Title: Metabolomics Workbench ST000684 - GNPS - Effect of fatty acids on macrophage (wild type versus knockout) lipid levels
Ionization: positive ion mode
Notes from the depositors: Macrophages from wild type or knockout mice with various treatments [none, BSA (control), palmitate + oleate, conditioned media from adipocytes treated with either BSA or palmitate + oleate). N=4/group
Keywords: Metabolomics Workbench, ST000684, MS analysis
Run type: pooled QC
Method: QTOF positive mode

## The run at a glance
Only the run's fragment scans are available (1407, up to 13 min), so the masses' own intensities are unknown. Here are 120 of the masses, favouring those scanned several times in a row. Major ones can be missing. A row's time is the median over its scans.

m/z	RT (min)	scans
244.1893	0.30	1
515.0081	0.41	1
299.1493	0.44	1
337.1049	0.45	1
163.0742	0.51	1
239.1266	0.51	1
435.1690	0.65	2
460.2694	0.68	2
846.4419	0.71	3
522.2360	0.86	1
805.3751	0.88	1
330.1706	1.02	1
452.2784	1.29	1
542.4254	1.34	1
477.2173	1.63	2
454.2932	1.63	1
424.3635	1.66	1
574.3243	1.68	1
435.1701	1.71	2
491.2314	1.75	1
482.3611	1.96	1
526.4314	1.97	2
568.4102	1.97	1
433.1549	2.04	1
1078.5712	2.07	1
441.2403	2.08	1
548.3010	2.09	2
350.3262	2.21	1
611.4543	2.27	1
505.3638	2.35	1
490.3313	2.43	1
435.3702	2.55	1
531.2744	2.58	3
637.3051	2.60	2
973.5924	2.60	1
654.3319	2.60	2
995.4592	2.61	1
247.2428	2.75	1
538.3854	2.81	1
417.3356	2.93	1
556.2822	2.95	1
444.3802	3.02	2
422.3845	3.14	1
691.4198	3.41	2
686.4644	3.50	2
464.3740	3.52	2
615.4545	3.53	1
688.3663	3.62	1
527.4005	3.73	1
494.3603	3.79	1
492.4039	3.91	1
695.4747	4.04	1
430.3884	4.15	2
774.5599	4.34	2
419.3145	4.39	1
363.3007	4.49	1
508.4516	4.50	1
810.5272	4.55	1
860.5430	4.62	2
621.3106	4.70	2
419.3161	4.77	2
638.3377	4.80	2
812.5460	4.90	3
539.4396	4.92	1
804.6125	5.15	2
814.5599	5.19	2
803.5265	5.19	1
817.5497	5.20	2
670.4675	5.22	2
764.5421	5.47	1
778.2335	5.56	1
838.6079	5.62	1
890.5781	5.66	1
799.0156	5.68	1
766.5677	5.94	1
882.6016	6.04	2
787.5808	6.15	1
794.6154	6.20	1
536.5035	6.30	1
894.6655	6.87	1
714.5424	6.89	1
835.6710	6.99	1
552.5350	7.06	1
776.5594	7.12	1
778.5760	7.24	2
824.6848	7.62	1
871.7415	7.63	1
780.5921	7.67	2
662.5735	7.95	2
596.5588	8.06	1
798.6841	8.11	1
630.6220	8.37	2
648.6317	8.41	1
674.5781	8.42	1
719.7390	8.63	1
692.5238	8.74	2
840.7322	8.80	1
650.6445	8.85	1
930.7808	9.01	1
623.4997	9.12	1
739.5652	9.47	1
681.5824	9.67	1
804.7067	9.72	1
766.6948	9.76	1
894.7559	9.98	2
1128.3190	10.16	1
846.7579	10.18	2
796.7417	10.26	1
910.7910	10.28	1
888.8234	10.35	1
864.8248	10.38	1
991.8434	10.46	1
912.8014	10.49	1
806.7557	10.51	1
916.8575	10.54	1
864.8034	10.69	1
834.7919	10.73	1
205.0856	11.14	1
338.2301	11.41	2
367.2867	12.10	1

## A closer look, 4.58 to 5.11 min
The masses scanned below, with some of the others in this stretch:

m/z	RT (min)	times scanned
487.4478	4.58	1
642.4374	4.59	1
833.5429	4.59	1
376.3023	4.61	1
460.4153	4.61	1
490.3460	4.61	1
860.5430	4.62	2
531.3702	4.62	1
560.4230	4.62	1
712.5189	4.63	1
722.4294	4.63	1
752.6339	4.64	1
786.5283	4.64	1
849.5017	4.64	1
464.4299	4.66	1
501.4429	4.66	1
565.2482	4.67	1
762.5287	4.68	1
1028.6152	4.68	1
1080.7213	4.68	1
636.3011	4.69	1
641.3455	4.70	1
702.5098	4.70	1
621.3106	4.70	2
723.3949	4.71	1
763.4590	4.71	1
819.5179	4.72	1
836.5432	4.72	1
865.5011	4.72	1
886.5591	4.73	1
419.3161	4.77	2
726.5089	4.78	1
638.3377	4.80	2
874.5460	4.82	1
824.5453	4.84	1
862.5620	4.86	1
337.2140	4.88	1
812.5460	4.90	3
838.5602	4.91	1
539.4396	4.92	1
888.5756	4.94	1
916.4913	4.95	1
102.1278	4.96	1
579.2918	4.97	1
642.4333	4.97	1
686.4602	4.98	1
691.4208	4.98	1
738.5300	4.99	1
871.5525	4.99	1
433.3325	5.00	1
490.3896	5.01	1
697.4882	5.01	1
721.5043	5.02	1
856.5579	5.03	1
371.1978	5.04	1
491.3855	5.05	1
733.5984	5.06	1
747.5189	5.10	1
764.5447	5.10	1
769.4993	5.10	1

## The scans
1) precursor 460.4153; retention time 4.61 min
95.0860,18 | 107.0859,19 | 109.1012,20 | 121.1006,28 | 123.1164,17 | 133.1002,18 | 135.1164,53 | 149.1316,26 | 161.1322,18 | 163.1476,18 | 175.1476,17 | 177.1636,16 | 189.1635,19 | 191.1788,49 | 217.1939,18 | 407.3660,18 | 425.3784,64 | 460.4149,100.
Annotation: Ion C30H54NO2+, likely [M+NH4]+ of C30H50O2; structure open. Class: Prenol lipids.
Assigned peaks:
95.0860: C7H11+
107.0859: C8H11+
109.1012: C8H13+
121.1006: C9H13+
123.1164: C9H15+
133.1002: C10H13+
135.1164: C10H15+
149.1316: C11H17+
161.1322: C12H17+
163.1476: C12H19+
175.1476: C13H19+
177.1636: C13H21+
189.1635: C14H21+
191.1788: C14H23+
217.1939: C16H25+
407.3660: C30H47+
425.3784: C30H49O+
460.4149: C30H54NO2+ precursor
Possible structures for C30H50O2 [M+NH4]+ (probability):
diepoxysqualene, CC(=CCCC=C(C)CCC=C(C)CCC1OC1(C)C)CCC=C(C)CCC1OC1(C)C 0.21
CC(=CCCC=C(C)CCC1OC1(C)C)CCC=C(C)CCC=C(C)CCC1OC1(C)C 0.04
Lup-20(29)-ene-2alpha,3beta-diol, C=C(C)C1CCC2(C)CCC3(C)C(CCC4C5(C)CC(O)C(O)C(C)(C)C5CCC43C)C12 0.03
other 0.72

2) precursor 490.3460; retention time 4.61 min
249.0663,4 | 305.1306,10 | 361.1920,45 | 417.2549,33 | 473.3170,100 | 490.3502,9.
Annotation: Best ion formula, uncertain: C29H49NO3P+.
Assigned peaks:
249.0663: C13H14O3P+
305.1306: C17H22O3P+
361.1920: C21H30O3P+
417.2549: C25H38O3P+
473.3170: C29H46O3P+

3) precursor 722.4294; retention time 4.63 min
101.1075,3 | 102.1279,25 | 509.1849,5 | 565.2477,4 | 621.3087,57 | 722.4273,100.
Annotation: Fragments with one fitting formula: 102.1279 C6H16N+, 101.1075 C5H13N2+.

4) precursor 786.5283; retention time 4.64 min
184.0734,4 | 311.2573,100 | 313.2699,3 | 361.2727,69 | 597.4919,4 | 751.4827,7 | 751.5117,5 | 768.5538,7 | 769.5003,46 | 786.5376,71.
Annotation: Neutral losses: NH3 to 769.5003. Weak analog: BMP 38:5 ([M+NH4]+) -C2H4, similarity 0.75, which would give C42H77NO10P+.

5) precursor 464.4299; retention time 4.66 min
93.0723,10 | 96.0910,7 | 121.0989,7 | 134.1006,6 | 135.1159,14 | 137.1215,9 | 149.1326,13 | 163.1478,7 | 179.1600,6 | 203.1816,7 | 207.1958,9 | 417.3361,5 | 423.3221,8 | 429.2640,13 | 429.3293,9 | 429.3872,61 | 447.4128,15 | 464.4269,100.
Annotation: Fragments with one fitting formula: 163.1478 C12H19+, 149.1326 C11H17+, 135.1159 C10H15+.

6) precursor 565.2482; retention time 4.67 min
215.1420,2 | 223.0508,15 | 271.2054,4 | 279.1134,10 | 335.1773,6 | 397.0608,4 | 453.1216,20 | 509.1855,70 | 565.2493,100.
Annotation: Best ion formula, uncertain: C29H43O7P2+.
Assigned peaks:
223.0508: C11H12O3P+
271.2054: C19H27O+
279.1134: C15H20O3P+
397.0608: C17H19O7P2+
453.1216: C21H27O7P2+
509.1855: C25H35O7P2+
565.2493: C29H43O7P2+ precursor

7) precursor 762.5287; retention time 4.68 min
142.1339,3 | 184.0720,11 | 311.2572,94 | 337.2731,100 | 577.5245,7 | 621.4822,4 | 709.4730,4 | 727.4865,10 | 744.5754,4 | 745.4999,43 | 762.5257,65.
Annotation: Best ion formula, uncertain: C40H77NO10P+.
Assigned peaks:
311.2572: C19H35O3+
337.2731: C21H37O3+
621.4822: C34H70O7P+
727.4865: C40H72O9P+
745.4999: C40H74O10P+
762.5257: C40H77NO10P+ precursor

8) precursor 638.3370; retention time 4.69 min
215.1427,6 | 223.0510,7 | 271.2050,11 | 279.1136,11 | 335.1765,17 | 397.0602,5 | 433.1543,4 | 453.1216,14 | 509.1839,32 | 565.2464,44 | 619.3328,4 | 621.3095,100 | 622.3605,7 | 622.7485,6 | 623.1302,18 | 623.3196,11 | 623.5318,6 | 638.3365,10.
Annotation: Best ion formula, uncertain: C33H54NO7P2+.
Assigned peaks:
215.1427: C15H19O+
223.0510: C11H12O3P+
271.2050: C19H27O+
279.1136: C15H20O3P+
335.1765: C19H28O3P+
397.0602: C17H19O7P2+
453.1216: C21H27O7P2+
509.1839: C25H35O7P2+
565.2464: C29H43O7P2+
621.3095: C33H51O7P2+
638.3365: C33H54NO7P2+ precursor
Possible structures for C33H50O7P2 [M+NH4]+ (probability):
CC(C)(C)c1ccc(OP2OCC3(CO2)COP(=O)(Oc2ccc(C(C)(C)C)cc2C(C)(C)C)OC3)c(C(C)(C)C)c1 0.39
other 0.61

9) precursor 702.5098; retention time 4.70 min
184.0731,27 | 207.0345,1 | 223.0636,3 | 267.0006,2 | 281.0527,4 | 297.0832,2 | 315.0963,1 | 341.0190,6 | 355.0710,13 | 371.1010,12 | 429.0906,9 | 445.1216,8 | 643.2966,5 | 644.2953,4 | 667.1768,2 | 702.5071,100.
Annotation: PC 30:2, C38H72NO8P, [M+H]+; phosphatidylcholine by its class-specific fragments.
Assigned peaks:
184.0731: C5H15NO4P+
702.5071: C38H73NO8P+ precursor

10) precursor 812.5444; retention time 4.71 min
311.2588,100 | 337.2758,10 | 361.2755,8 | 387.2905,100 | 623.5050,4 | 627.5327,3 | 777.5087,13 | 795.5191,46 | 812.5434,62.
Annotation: Best ion formula, uncertain: C44H79NO10P+.
Assigned peaks:
311.2588: C19H35O3+
387.2905: C25H39O3+
777.5087: C44H74O9P+
795.5191: C44H76O10P+
812.5434: C44H79NO10P+ precursor

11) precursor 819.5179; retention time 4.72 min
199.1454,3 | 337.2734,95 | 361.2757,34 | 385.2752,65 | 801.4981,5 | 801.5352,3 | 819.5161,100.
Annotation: Best ion formula, uncertain: C46H76O10P+.
Assigned peaks:
337.2734: C21H37O3+
385.2752: C25H37O3+
819.5161: C46H76O10P+ precursor

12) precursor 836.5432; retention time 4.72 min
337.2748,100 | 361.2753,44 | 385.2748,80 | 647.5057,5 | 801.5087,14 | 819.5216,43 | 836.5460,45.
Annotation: The ion is C46H79NO10P+. Class: Glycerophospholipids.
Assigned peaks:
337.2748: C21H37O3+
385.2748: C25H37O3+
801.5087: C46H74O9P+
836.5460: C46H79NO10P+ precursor

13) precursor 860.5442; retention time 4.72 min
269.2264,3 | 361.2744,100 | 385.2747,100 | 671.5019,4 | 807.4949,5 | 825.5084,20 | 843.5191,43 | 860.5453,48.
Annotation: Best ion formula, uncertain: C48H79NO10P+.
Assigned peaks:
361.2744: C23H37O3+
385.2747: C25H37O3+
807.4949: C48H72O8P+
825.5084: C48H74O9P+
843.5191: C48H76O10P+
860.5453: C48H79NO10P+ precursor

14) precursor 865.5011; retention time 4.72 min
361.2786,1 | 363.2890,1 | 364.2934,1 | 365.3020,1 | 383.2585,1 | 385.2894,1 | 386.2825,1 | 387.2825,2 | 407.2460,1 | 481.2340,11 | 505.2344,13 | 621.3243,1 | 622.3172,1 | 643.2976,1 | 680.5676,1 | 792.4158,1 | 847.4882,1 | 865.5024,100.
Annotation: Best ion formula, uncertain: C48H75NaO10P+.
Assigned peaks:
363.2890: C23H39O3+
365.3020: C21H42NaO3+
383.2585: C25H35O3+
385.2894: C29H37+
643.2976: C33H49NaO9P+
847.4882: C48H73NaO9P+
865.5024: C48H75NaO10P+ precursor

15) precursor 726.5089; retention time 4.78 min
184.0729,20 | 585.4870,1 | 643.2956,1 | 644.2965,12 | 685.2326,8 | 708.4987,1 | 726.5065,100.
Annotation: Level 4: C40H73NO8P+.
Assigned peaks:
184.0729: C5H15NO4P+
585.4870: C38H65O4+
708.4987: C40H71NO7P+
726.5065: C40H73NO8P+ precursor

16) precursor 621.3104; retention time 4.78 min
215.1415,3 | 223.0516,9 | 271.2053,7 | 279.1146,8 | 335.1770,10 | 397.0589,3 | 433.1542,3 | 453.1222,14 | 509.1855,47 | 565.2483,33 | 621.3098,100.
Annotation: Ion C33H51O7P2+, likely [M+H]+ of C33H50O7P2; structure open. Class: Benzene and substituted derivatives.
Assigned peaks:
223.0516: C11H12O3P+
271.2053: C19H27O+
279.1146: C15H20O3P+
335.1770: C19H28O3P+
397.0589: C17H19O7P2+
433.1542: C19H31O7P2+
453.1222: C21H27O7P2+
509.1855: C25H35O7P2+
565.2483: C29H43O7P2+
621.3098: C33H51O7P2+ precursor

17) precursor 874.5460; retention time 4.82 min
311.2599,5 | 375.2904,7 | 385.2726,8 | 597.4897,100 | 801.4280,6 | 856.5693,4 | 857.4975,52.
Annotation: Best ion formula, uncertain: C45H81NO13P+. Class: Glycerophospholipids.
Assigned peaks:
375.2904: C24H39O3+

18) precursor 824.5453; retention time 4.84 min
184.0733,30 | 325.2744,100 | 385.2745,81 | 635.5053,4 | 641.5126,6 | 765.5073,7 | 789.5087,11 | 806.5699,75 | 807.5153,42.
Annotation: Ion C45H79NO10P+, likely [M+H]+ of C45H78NO10P; structure open. Class: Glycerophospholipids.
Assigned peaks:
184.0733: C5H15NO4P+
325.2744: C20H37O3+
385.2745: C25H37O3+
765.5073: C43H74O9P+
789.5087: C45H74O9P+
807.5153: C45H76O10P+

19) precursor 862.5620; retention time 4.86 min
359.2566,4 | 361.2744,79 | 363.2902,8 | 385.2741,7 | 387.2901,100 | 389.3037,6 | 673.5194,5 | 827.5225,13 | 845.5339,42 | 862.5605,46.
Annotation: Ion C48H81NO10P+, likely [M+NH4]+ of C48H77O10P; structure open. Class: Glycerophospholipids.
Assigned peaks:
359.2566: C23H35O3+
361.2744: C23H37O3+
363.2902: C23H39O3+
385.2741: C25H37O3+
387.2901: C25H39O3+
389.3037: C25H41O3+
827.5225: C48H76O9P+
845.5339: C48H78O10P+
862.5605: C48H81NO10P+ precursor

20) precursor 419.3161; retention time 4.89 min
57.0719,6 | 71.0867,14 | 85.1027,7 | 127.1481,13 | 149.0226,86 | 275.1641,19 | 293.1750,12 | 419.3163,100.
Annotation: [M+H]+ of C26H42O4; probably Diisononyl phthalate, CC(C)CCCCCCOC(=O)c1ccccc1C(=O)OCCCCCCC(C)C or a near isomer. Class: Benzene and substituted derivatives.
Assigned peaks:
127.1481: C9H19+
149.0226: C8H5O3+
275.1641: C17H23O3+
293.1750: C17H25O4+
419.3163: C26H43O4+ precursor

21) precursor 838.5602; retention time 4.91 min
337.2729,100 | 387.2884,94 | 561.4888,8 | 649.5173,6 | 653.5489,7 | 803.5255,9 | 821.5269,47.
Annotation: The ion is C46H81NO10P+.
Assigned peaks:
337.2729: C21H37O3+
387.2884: C25H39O3+
561.4888: C36H65O4+
803.5255: C46H76O9P+

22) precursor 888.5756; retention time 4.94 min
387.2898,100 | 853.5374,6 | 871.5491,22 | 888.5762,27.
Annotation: Ion C50H83NO10P+, likely [M+NH4]+ of C50H79O10P; structure open. Class: Glycerophospholipids.
Assigned peaks:
387.2898: C25H39O3+
853.5374: C50H78O9P+
871.5491: C50H80O10P+
888.5762: C50H83NO10P+ precursor

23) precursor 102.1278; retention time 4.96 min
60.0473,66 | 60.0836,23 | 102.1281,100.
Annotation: Best ion formula, uncertain: C6H16N+.

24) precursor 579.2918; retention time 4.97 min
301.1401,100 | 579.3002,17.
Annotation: Best ion formula, uncertain: C32H44NaO8+.
Assigned peaks:
301.1401: C16H22NaO4+

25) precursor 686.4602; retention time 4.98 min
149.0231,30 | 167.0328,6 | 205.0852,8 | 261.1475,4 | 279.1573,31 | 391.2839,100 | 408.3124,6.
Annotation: Best ion formula, uncertain: C40H64NO8+. Another ion of the same compound would help confirm this.
Assigned peaks:
149.0231: C8H5O3+
167.0328: C8H7O4+
205.0852: C12H13O3+
279.1573: C16H23O4+
391.2839: C24H39O4+
408.3124: C24H42NO4+

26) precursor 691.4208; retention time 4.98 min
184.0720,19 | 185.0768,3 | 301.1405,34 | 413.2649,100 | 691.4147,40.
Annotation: Ion C40H60NaO8+, likely [M+Na]+ of C40H60O8; structure open.
Assigned peaks:
301.1405: C16H22NaO4+
413.2649: C24H38NaO4+
691.4147: C40H60NaO8+ precursor

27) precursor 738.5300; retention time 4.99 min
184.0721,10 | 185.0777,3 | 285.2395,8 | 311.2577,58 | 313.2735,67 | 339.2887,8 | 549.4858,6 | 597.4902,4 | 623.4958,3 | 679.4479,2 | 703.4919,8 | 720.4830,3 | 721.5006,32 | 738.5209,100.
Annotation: Neutral losses: NH3 to 721.5006, H2O + NH3 to 703.4919.

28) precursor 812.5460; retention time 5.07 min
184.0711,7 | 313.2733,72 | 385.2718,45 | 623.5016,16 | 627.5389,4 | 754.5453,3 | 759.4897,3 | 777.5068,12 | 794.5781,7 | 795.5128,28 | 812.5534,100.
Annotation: Neutral losses: H2O + NH3 to 777.5068. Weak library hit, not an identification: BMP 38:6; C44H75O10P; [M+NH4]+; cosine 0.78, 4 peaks.

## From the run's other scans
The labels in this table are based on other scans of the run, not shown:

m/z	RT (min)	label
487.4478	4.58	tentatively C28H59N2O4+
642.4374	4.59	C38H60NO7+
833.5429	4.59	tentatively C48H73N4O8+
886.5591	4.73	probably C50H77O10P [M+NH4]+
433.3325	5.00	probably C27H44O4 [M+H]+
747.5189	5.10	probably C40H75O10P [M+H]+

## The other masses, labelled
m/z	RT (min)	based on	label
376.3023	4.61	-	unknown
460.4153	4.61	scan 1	probably C30H50O2 [M+NH4]+
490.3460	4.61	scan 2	tentatively C29H49NO3P+
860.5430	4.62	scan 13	tentatively C48H79NO10P+
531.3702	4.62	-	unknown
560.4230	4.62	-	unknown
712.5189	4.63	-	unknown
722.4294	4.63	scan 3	unknown
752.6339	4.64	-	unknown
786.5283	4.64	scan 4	unknown
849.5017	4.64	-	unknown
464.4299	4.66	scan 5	unknown
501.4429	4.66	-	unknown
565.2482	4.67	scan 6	tentatively C29H43O7P2+
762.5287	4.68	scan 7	tentatively C40H77NO10P+
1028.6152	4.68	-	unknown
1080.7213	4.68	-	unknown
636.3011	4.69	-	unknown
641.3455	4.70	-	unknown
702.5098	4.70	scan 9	PC 30:2, C38H72NO8P [M+H]+
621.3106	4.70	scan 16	probably C33H50O7P2 [M+H]+
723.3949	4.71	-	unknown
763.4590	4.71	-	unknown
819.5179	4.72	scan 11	tentatively C46H76O10P+
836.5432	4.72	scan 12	C46H79NO10P+
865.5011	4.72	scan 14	tentatively C48H75NaO10P+
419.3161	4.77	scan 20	likely Diisononyl phthalate or an isomer, C26H42O4 [M+H]+, usually a lab contaminant
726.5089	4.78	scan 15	C40H73NO8P+
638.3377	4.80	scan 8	tentatively C33H54NO7P2+
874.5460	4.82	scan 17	tentatively C45H81NO13P+
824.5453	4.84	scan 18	probably C45H78NO10P [M+H]+
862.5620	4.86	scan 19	probably C48H77O10P [M+NH4]+
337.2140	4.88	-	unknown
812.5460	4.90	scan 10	tentatively C44H79NO10P+
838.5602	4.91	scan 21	C46H81NO10P+
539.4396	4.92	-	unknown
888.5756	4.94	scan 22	probably C50H79O10P [M+NH4]+
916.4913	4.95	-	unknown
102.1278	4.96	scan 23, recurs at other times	tentatively C6H16N+ (perhaps background, or a peak's tail)
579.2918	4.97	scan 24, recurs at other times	tentatively C32H44NaO8+ (perhaps background, or a peak's tail)
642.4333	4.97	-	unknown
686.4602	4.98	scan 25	tentatively C40H64NO8+
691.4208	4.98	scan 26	probably C40H60O8 [M+Na]+
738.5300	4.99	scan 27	unknown
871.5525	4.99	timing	probably [M+H]+ of the molecule that gives 888.5756 (C50H79O10P)
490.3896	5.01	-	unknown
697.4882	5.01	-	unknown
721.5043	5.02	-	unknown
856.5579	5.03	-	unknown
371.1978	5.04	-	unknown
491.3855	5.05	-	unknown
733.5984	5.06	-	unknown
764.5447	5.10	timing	probably [M+NH4]+ of the molecule that gives 747.5189 (C40H75O10P)
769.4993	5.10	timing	probably [M+Na]+ of the molecule that gives 747.5189 (C40H75O10P)

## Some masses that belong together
- At 4.94 min, 2 masses probably come from one molecule, C50H79O10P: 888.5756 [M+NH4]+ and 871.5525 [M+H]+.
- At 5.10 min, 3 masses probably come from one molecule, C40H75O10P: 747.5189 [M+H]+, 769.4993 [M+Na]+ and 764.5447 [M+NH4]+.